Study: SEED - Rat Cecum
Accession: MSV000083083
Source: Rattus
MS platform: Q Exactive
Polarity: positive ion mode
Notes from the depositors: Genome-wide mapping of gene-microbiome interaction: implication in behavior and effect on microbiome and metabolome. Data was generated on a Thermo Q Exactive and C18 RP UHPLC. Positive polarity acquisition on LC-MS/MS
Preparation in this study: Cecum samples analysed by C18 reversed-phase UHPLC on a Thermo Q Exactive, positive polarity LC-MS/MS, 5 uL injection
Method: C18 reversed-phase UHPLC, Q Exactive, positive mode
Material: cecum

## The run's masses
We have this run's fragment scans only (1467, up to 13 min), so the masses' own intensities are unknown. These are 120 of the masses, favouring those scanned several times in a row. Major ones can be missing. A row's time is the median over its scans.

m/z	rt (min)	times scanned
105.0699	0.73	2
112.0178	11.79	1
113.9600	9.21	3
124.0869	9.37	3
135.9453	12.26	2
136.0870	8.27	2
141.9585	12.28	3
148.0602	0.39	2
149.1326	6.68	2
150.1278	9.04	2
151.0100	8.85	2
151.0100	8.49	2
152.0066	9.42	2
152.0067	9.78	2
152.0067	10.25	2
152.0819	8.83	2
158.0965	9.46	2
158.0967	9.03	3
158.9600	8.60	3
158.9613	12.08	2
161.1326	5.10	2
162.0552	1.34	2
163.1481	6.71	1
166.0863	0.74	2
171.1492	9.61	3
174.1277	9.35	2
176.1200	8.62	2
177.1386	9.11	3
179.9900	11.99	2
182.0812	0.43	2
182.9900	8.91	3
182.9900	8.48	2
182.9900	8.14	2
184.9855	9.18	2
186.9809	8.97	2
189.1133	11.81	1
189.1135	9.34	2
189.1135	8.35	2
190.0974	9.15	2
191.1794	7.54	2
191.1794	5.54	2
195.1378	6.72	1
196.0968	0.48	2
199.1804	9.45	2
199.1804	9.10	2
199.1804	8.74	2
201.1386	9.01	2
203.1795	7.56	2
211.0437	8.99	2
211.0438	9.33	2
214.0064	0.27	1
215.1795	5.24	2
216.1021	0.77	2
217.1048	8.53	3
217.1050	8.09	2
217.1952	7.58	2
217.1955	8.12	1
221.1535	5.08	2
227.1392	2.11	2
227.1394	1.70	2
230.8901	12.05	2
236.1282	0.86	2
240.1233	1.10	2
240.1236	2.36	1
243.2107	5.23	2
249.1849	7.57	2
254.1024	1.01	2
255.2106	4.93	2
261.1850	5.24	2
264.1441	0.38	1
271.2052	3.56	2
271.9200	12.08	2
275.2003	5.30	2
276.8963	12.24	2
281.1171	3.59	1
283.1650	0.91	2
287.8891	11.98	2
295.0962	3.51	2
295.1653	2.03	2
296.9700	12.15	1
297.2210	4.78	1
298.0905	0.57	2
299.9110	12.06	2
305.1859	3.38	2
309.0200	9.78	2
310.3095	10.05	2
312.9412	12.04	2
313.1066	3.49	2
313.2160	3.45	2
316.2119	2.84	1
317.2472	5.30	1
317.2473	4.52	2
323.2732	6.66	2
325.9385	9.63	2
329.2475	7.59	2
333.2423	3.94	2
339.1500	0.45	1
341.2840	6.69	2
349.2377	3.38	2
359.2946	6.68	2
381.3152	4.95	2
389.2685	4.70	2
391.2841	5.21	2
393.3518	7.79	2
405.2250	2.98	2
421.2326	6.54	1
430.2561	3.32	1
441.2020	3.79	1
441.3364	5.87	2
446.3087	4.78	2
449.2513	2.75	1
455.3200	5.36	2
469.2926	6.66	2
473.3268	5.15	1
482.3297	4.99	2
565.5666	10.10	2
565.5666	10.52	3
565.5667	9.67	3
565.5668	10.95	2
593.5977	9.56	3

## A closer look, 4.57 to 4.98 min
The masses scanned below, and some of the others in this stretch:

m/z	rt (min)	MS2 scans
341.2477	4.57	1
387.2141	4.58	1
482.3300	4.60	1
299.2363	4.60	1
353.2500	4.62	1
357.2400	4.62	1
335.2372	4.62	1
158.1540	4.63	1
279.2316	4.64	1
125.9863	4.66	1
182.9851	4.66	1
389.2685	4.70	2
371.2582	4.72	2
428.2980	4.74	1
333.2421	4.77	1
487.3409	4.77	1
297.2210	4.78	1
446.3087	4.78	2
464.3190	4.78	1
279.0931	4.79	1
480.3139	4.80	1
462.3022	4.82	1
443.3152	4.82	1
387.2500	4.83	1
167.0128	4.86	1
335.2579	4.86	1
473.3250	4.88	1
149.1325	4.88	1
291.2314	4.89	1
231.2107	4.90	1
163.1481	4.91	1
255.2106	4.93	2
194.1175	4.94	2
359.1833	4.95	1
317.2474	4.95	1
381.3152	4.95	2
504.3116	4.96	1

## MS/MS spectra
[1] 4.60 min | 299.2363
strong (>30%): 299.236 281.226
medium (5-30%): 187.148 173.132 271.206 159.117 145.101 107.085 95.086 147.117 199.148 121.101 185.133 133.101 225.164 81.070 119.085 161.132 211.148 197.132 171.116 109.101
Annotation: Composition C21H31O+; not identified further. Confidence 1.00. Likely class: Steroids and steroid derivatives.
Assigned peaks:
299.236 precursor
281.226 C21H29+ loss of H2O
271.206 C19H27O+ loss of C2H4
225.164 C17H21+ loss of C4H10O
211.148 C16H19+ loss of C5H12O
199.148 C15H19+
197.132 C15H17+
187.148 C14H19+
185.133 C14H17+
173.132 C13H17+
171.116 C13H15+
161.132 C12H17+
159.117 C12H15+
147.117 C11H15+
145.101 C11H13+
133.101 C10H13+
121.101 C9H13+
119.085 C9H11+
109.101 C8H13+
107.085 C8H11+
95.086 C7H11+
81.070 C6H9+

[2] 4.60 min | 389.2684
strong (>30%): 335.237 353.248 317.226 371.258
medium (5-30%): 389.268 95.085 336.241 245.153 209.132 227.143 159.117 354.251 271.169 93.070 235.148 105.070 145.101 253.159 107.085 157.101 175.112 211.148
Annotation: Composition C24H37O4+; not identified further. Confidence 1.00.
Assigned peaks:
389.268 precursor
371.258 C24H35O3+ loss of H2O
353.248 C24H33O2+ loss of 2 H2O
335.237 C24H31O+ loss of 3 H2O
317.226 C24H29+
271.169 C18H23O2+
245.153 C16H21O2+
227.143 C16H19O+
211.148 C16H19+
209.132 C16H17+
175.112 C12H15O+
159.117 C12H15+
157.101 C12H13+
145.101 C11H13+
107.085 C8H11+
105.070 C8H9+
95.085 C7H11+
93.070 C7H9+

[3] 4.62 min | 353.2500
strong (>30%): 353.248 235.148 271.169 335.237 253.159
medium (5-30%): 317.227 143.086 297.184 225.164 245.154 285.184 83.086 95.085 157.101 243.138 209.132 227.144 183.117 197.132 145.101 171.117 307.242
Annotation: Ion formula probably C24H33O2+. Confidence 0.80.
Assigned peaks:
353.248 precursor
335.237 C24H31O+ loss of H2O
317.227 C24H29+ loss of 2 H2O
307.242 C23H31+ loss of CH2O2
297.184 C20H25O2+ loss of C4H8
285.184 C19H25O2+ loss of C5H8
271.169 C18H23O2+ loss of C6H10
253.159 C18H21O+
245.154 C16H21O2+
243.138 C16H19O2+
235.148 C18H19+
227.144 C16H19O+
225.164 C17H21+
209.132 C16H17+
197.132 C15H17+
183.117 C14H15+
171.117 C13H15+
157.101 C12H13+
145.101 C11H13+
143.086 C11H11+
95.085 C7H11+
83.086 C6H11+

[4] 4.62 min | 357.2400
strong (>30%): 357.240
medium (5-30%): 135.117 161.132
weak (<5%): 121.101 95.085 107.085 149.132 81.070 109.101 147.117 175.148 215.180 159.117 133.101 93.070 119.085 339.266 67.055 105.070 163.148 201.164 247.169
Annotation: Ion formula probably C21H34NaO3+. A better scan would help confirm this. Confidence 0.69.
Structure candidates for C21H34O3 [M+Na]+, most likely first:
0.11 CC(=O)C1CCC2C3CC(O)C4CC(O)CCC4(C)C3CCC12C
0.04 5alpha-pregnan-3alpha,11beta-diol-20-one, CC(=O)C1CCC2C3CCC4CC(O)CCC4(C)C3C(O)CC12C
0.03 CC(=O)C1(O)CCC2C3CCC4CC(O)CCC4(C)C3CCC21C
0.82 something else
Assigned peaks:
357.240 precursor
247.169 C16H23O2+
215.180 C16H23+
201.164 C15H21+
175.148 C13H19+
163.148 C12H19+
161.132 C12H17+
159.117 C12H15+
149.132 C11H17+
147.117 C11H15+
135.117 C10H15+
133.101 C10H13+
121.101 C9H13+
119.085 C9H11+
109.101 C8H13+
107.085 C8H11+
105.070 C8H9+
95.085 C7H11+
93.070 C7H9+
81.070 C6H9+
67.055 C5H7+

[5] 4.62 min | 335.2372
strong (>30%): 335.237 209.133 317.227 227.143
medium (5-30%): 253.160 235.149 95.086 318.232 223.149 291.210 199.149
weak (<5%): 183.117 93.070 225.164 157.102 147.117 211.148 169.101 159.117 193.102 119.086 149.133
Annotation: Ion formula probably C24H31O+. May be an in-source fragment. Confidence 0.85.
Assigned peaks:
335.237 precursor
317.227 C24H29+ loss of H2O
253.160 C18H21O+ loss of C6H10
227.143 C16H19O+
225.164 C17H21+
223.149 C17H19+
211.148 C16H19+
209.133 C16H17+
199.149 C15H19+
193.102 C15H13+
183.117 C14H15+
169.101 C13H13+
159.117 C12H15+
157.102 C12H13+
149.133 C11H17+
147.117 C11H15+
119.086 C9H11+
95.086 C7H11+
93.070 C7H9+

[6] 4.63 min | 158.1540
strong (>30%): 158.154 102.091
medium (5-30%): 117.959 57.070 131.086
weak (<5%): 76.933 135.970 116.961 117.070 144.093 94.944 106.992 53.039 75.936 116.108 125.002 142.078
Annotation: Ion C9H20NO+, likely [M+H]+ of C9H19NO; structure open. Confidence 0.89.
Assigned peaks:
158.154 precursor
102.091 C5H12NO+ loss of C4H8
57.070 C4H9+

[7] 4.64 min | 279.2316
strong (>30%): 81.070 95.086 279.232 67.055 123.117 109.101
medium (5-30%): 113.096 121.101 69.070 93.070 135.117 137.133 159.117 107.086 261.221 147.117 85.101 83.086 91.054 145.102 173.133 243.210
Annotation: Composition C18H31O2+; not identified further. Confidence 1.00. Likely class: Fatty Acyls.
Assigned peaks:
279.232 precursor
261.221 C18H29O+ loss of H2O
243.210 C18H27+ loss of 2 H2O
147.117 C11H15+
145.102 C11H13+
137.133 C10H17+
135.117 C10H15+
123.117 C9H15+
121.101 C9H13+
113.096 C7H13O+
109.101 C8H13+
107.086 C8H11+
95.086 C7H11+
93.070 C7H9+
91.054 C7H7+
85.101 C6H13+
83.086 C6H11+
81.070 C6H9+
69.070 C5H9+
67.055 C5H7+

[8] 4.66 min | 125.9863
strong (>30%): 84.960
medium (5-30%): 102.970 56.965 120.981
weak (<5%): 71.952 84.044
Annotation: Reads as calcium adduct ion (CaC3H4NO2+). Confidence 0.65.

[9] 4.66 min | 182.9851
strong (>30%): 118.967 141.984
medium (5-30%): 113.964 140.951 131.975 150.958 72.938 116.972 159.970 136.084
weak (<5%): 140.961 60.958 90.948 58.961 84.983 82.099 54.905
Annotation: Likely inorganic or metal-containing ion. Confidence 0.80.

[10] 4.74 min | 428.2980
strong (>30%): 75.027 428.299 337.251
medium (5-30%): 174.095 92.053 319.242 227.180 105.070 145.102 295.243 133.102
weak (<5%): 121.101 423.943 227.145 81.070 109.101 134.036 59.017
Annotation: Ion formula probably C27H42NOS+. Confidence 0.51.
Structure candidates for C27H45NO3S [M+H-2H2O]+, most likely first:
0.19 CSCCNC(=O)CCC(C)C1CCC2C3C=CC4CC(O)CCC4(C)C3CC(O)C12C (in silico)
0.81 something else
Assigned peaks:
428.299 precursor
337.251 C24H33O+ loss of C3H9NS
319.242 C24H31+
295.243 C22H31+
227.180 C17H23+
174.095 C8H16NOS+
133.102 C10H13+
121.101 C9H13+
105.070 C8H9+
92.053 C3H10NS+
75.027 C3H7S+

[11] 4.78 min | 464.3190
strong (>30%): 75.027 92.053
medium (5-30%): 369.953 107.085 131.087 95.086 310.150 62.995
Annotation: Composition C27H46NO3S+; not identified further. This ion alone may not settle the call. Confidence 0.91.
Assigned peaks:
107.085 C8H11+
95.086 C7H11+
92.053 C3H10NS+
75.027 C3H7S+

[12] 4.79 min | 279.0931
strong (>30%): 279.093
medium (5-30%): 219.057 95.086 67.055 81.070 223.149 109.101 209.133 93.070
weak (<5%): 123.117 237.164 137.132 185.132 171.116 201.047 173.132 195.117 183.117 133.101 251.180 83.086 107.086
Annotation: Composition C18H16OP+; not identified further.

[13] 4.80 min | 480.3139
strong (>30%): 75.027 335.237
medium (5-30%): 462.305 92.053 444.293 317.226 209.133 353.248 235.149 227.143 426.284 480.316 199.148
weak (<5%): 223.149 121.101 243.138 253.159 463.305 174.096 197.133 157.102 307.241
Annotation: [M+H]+ of C27H45NO4S; a weak lead is CSCCNC(=O)CCC(C)C1CCC2C3C(=O)CC4CC(O)CCC4(C)C3CC(O)C12C or something close to it. Confidence 0.53.
Structure candidates for C27H45NO4S [M+H]+, most likely first:
0.32 CSCCNC(=O)CCC(C)C1CCC2C3C(=O)CC4CC(O)CCC4(C)C3CC(O)C12C
0.68 something else
Assigned peaks:
480.316 precursor
462.305 C27H44NO3S+ loss of H2O
444.293 C27H42NO2S+ loss of 2 H2O
426.284 C27H40NOS+ loss of 3 H2O
353.248 C24H33O2+
335.237 C24H31O+
317.226 C24H29+
235.149 C18H19+
227.143 C16H19O+
223.149 C17H19+
209.133 C16H17+
199.148 C15H19+
92.053 C3H10NS+
75.027 C3H7S+

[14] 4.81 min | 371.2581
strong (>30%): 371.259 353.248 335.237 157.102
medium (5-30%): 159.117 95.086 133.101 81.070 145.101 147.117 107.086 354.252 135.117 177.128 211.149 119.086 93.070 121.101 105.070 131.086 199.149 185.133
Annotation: Ion C24H35O3+, likely [M+H-2H2O]+ of C24H38O5; structure open. Confidence 0.78. Likely class: Steroids and steroid derivatives.
Structure candidates for C24H38O5 [M+H-2H2O]+, most likely first:
0.12 CC(CCC(=O)O)C1CCC2C3C(=CC(O)C12C)C1(C)CCC(O)CC1CC3O
0.10 CC(CCC(=O)O)C1CCC2C3C(=O)C(O)C4CC(O)CCC4(C)C3CCC12C
0.03 CC(CCC(=O)O)C1CCC2C3C(O)C=C4CC(O)CCC4(C)C3C(O)CC12C
0.75 something else
Assigned peaks:
371.259 precursor
353.248 C24H33O2+ loss of H2O
335.237 C24H31O+ loss of 2 H2O
211.149 C16H19+
199.149 C15H19+
185.133 C14H17+
177.128 C12H17O+
159.117 C12H15+
157.102 C12H13+
147.117 C11H15+
145.101 C11H13+
135.117 C10H15+
133.101 C10H13+
131.086 C10H11+
121.101 C9H13+
119.086 C9H11+
107.086 C8H11+
105.070 C8H9+
95.086 C7H11+
93.070 C7H9+
81.070 C6H9+

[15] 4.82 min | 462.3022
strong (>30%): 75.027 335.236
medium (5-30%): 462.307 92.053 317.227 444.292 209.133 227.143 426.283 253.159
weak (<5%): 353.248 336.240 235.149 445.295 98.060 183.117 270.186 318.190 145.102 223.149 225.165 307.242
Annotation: Appears at about the same time as scan 13, and together they fit one molecule, C27H45NO4S, as [M+H]+ there and [M+H-H2O]+ here. Tentatively CSCCNC(=O)CCC(C)C1CCC2C3C(=O)CC4CC(O)CCC4(C)C3CC(O)C12C (C27H45NO4S, [M+H-H2O]+). Confidence 0.58.
Structure candidates for C27H45NO4S [M+H-H2O]+, most likely first:
0.58 CSCCNC(=O)CCC(C)C1CCC2C3C(=O)CC4CC(O)CCC4(C)C3CC(O)C12C
0.42 something else
Assigned peaks:
462.307 precursor
444.292 C27H42NO2S+ loss of H2O
426.283 C27H40NOS+ loss of 2 H2O
353.248 C24H33O2+
335.236 C24H31O+
317.227 C24H29+
253.159 C18H21O+
227.143 C16H19O+
209.133 C16H17+
92.053 C3H10NS+
75.027 C3H7S+

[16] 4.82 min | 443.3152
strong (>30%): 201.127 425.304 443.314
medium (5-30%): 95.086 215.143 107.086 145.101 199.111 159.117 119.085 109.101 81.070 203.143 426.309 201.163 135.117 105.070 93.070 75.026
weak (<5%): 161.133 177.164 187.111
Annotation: Composition C28H43O4+; not identified further. Confidence 0.99.
Assigned peaks:
443.314 precursor
425.304 C28H41O3+ loss of H2O
215.143 C15H19O+
203.143 C14H19O+
201.127 C14H17O+
199.111 C14H15O+
187.111 C13H15O+
177.164 C13H21+
161.133 C12H17+
159.117 C12H15+
145.101 C11H13+
135.117 C10H15+
119.085 C9H11+
109.101 C8H13+
107.086 C8H11+
105.070 C8H9+
95.086 C7H11+
93.070 C7H9+
81.070 C6H9+

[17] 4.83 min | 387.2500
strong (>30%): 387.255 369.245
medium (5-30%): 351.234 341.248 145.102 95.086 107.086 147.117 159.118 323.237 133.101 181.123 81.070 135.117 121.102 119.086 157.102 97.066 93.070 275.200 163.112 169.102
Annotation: Low-mass fragments fit 163.112 C11H15O+, 157.102 C12H13+, 147.117 C11H15+, 145.102 C11H13+, 135.117 C10H15+, 133.101 C10H13+, 121.102 C9H13+, 119.086 C9H11+, 107.086 C8H11+, 95.086 C7H11+, 93.070 C7H9+, 81.070 C6H9+.

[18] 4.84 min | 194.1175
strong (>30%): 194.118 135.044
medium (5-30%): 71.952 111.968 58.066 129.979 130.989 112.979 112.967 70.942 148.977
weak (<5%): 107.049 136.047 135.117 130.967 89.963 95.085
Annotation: Ion C11H16NO2+, likely [M]+ of C11H16NO2; structure open.

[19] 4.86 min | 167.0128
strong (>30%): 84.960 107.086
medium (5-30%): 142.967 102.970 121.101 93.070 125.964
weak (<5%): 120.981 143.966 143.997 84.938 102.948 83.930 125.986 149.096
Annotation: Likely inorganic or metal-containing ion. A better scan would help confirm this. Confidence 0.78.

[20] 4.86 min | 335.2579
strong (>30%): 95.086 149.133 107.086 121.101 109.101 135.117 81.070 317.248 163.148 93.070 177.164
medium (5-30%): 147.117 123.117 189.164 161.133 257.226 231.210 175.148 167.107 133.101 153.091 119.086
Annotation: Composition C21H35O3+; not identified further. Confidence 1.00.
Assigned peaks:
317.248 C21H33O2+ loss of H2O
257.226 C19H29+ loss of C2H6O3
231.210 C17H27+
189.164 C14H21+
177.164 C13H21+
175.148 C13H19+
167.107 C10H15O2+
163.148 C12H19+
161.133 C12H17+
153.091 C9H13O2+
149.133 C11H17+
147.117 C11H15+
135.117 C10H15+
133.101 C10H13+
123.117 C9H15+
121.101 C9H13+
119.086 C9H11+
109.101 C8H13+
107.086 C8H11+
95.086 C7H11+
93.070 C7H9+
81.070 C6H9+

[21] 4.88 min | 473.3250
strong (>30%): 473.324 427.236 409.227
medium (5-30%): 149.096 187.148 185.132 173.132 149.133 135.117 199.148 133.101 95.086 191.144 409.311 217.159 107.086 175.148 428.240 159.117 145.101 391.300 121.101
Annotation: Ion C29H45O5+, likely [M+H]+ of C29H44O5; structure open. A better scan would help confirm this. Confidence 0.80.
Assigned peaks:
473.324 precursor
409.311 C28H41O2+ loss of CH2O2 + H2O
391.300 C28H39O+
217.159 C15H21O+
199.148 C15H19+
191.144 C13H19O+
187.148 C14H19+
185.132 C14H17+
175.148 C13H19+
173.132 C13H17+
159.117 C12H15+
149.133 C11H17+
149.096 C10H13O+
145.101 C11H13+
135.117 C10H15+
133.101 C10H13+
121.101 C9H13+
107.086 C8H11+
95.086 C7H11+

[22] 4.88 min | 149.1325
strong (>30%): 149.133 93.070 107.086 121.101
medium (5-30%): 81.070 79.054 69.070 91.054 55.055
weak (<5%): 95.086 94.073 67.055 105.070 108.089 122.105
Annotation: Composition C11H17+; not identified further. Confidence 1.00.
Assigned peaks:
149.133 precursor
121.101 C9H13+ loss of C2H4
107.086 C8H11+ loss of C3H6
95.086 C7H11+ loss of C4H6
93.070 C7H9+ loss of C4H8
91.054 C7H7+ loss of C4H10
81.070 C6H9+ loss of C5H8
79.054 C6H7+ loss of C5H10
69.070 C5H9+ loss of C6H8
67.055 C5H7+ loss of C6H10
55.055 C4H7+ loss of C7H10

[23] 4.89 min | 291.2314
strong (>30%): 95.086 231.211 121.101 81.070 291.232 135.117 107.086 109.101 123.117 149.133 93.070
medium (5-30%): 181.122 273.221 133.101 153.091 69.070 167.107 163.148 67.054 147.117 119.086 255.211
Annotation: Composition C19H31O2+; not identified further. Confidence 0.99.
Structure candidates, most likely first:
0.24 CC12CCC3C(CCC4CCCCC43C)C1CC(=O)OC2 as [M+H]+
0.03 CC1(O)CCC2C(CCC3CCCCC32C)C1CCC(=O)O as [M+H-H2O]+
0.73 something else
Assigned peaks:
291.232 precursor
273.221 C19H29O+ loss of H2O
255.211 C19H27+ loss of 2 H2O
231.211 C17H27+ loss of C2H4O2
181.122 C11H17O2+
167.107 C10H15O2+
163.148 C12H19+
153.091 C9H13O2+
149.133 C11H17+
147.117 C11H15+
135.117 C10H15+
133.101 C10H13+
123.117 C9H15+
121.101 C9H13+
119.086 C9H11+
109.101 C8H13+
107.086 C8H11+
95.086 C7H11+
93.070 C7H9+
81.070 C6H9+
69.070 C5H9+
67.054 C5H7+

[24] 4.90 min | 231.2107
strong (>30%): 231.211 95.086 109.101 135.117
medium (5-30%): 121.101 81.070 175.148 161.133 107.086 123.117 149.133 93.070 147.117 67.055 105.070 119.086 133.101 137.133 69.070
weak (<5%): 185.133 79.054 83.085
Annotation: Composition C17H27+; not identified further. Confidence 1.00.
Assigned peaks:
231.211 precursor
175.148 C13H19+ loss of C4H8
161.133 C12H17+ loss of C5H10
149.133 C11H17+ loss of C6H10
147.117 C11H15+ loss of C6H12
137.133 C10H17+ loss of C7H10
135.117 C10H15+ loss of C7H12
133.101 C10H13+ loss of C7H14
123.117 C9H15+
121.101 C9H13+
119.086 C9H11+
109.101 C8H13+
107.086 C8H11+
105.070 C8H9+
95.086 C7H11+
93.070 C7H9+
83.085 C6H11+
81.070 C6H9+
79.054 C6H7+
69.070 C5H9+
67.055 C5H7+

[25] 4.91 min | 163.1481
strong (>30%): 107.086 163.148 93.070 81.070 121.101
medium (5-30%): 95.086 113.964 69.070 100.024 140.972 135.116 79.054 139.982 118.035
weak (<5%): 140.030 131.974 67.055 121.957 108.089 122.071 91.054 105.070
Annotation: Composition C12H19+; not identified further. Confidence 0.99.
Assigned peaks:
163.148 precursor
135.116 C10H15+ loss of C2H4
121.101 C9H13+ loss of C3H6
107.086 C8H11+ loss of C4H8
95.086 C7H11+ loss of C5H8
93.070 C7H9+ loss of C5H10
81.070 C6H9+ loss of C6H10
79.054 C6H7+ loss of C6H12
69.070 C5H9+ loss of C7H10
67.055 C5H7+ loss of C7H12

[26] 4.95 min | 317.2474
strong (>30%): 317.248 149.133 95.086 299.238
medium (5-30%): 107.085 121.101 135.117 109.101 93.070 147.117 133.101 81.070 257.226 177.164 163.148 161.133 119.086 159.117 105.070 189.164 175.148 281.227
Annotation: Composition C21H33O2+; not identified further. Confidence 1.00.
Assigned peaks:
317.248 precursor
299.238 C21H31O+ loss of H2O
281.227 C21H29+ loss of 2 H2O
257.226 C19H29+ loss of C2H4O2
189.164 C14H21+
177.164 C13H21+
175.148 C13H19+
163.148 C12H19+
161.133 C12H17+
159.117 C12H15+
149.133 C11H17+
147.117 C11H15+
135.117 C10H15+
133.101 C10H13+
121.101 C9H13+
119.086 C9H11+
109.101 C8H13+
107.085 C8H11+
105.070 C8H9+
95.086 C7H11+
93.070 C7H9+
81.070 C6H9+

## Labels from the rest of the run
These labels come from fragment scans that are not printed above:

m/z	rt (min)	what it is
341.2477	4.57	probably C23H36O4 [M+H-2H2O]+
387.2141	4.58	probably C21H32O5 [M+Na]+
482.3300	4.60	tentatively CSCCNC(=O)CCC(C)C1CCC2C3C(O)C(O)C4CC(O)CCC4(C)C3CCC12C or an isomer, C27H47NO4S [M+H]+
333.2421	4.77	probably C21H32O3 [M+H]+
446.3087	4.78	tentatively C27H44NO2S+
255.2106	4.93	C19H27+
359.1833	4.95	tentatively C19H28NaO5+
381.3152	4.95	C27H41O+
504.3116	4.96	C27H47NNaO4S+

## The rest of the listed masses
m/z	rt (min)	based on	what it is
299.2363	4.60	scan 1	C21H31O+
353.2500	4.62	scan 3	tentatively C24H33O2+
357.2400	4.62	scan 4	tentatively C21H34NaO3+
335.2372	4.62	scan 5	tentatively C24H31O+
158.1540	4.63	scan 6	probably C9H19NO [M+H]+
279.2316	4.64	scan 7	C18H31O2+
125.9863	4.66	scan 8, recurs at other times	probably a calcium adduct ion (perhaps background, or a peak's tail)
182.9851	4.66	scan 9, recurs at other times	probably an inorganic or metal-containing ion (perhaps background, or a peak's tail)
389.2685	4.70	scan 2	C24H37O4+
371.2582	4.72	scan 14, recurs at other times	probably C24H38O5 [M+H-2H2O]+ (perhaps background, or a peak's tail)
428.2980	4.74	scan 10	tentatively C27H42NOS+
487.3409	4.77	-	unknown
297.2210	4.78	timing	probably [M+H-2H2O]+ of the molecule that gives 333.2421 (C21H32O3)
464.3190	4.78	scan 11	probably C27H46NO3S+
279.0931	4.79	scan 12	probably C18H16OP+
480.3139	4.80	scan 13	tentatively CSCCNC(=O)CCC(C)C1CCC2C3C(=O)CC4CC(O)CCC4(C)C3CC(O)C12C or an isomer, C27H45NO4S [M+H]+
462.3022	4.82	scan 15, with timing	probably [M+H-H2O]+ of the molecule that gives 480.3139 (C27H45NO4S)
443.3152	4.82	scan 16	C28H43O4+
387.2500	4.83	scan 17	unknown
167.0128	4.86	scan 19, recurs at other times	probably an inorganic or metal-containing ion (perhaps background, or a peak's tail)
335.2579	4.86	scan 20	C21H35O3+
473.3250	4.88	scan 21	probably C29H44O5 [M+H]+
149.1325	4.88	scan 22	C11H17+
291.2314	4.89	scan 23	C19H31O2+
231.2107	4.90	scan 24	C17H27+
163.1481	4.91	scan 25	C12H19+
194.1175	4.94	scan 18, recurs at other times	probably C11H16NO2 [M]+ (perhaps background, or a peak's tail)
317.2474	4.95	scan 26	C21H33O2+

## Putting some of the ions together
- At 4.77 min, 2 masses probably come from one molecule, C21H32O3: 333.2421 [M+H]+ and 297.2210 [M+H-2H2O]+.
- At 4.80 min, 2 masses probably come from one molecule, tentatively CSCCNC(=O)CCC(C)C1CCC2C3C(=O)CC4CC(O)CCC4(C)C3CC(O)C12C or an isomer (C27H45NO4S): 480.3139 [M+H]+ and 462.3022 [M+H-H2O]+.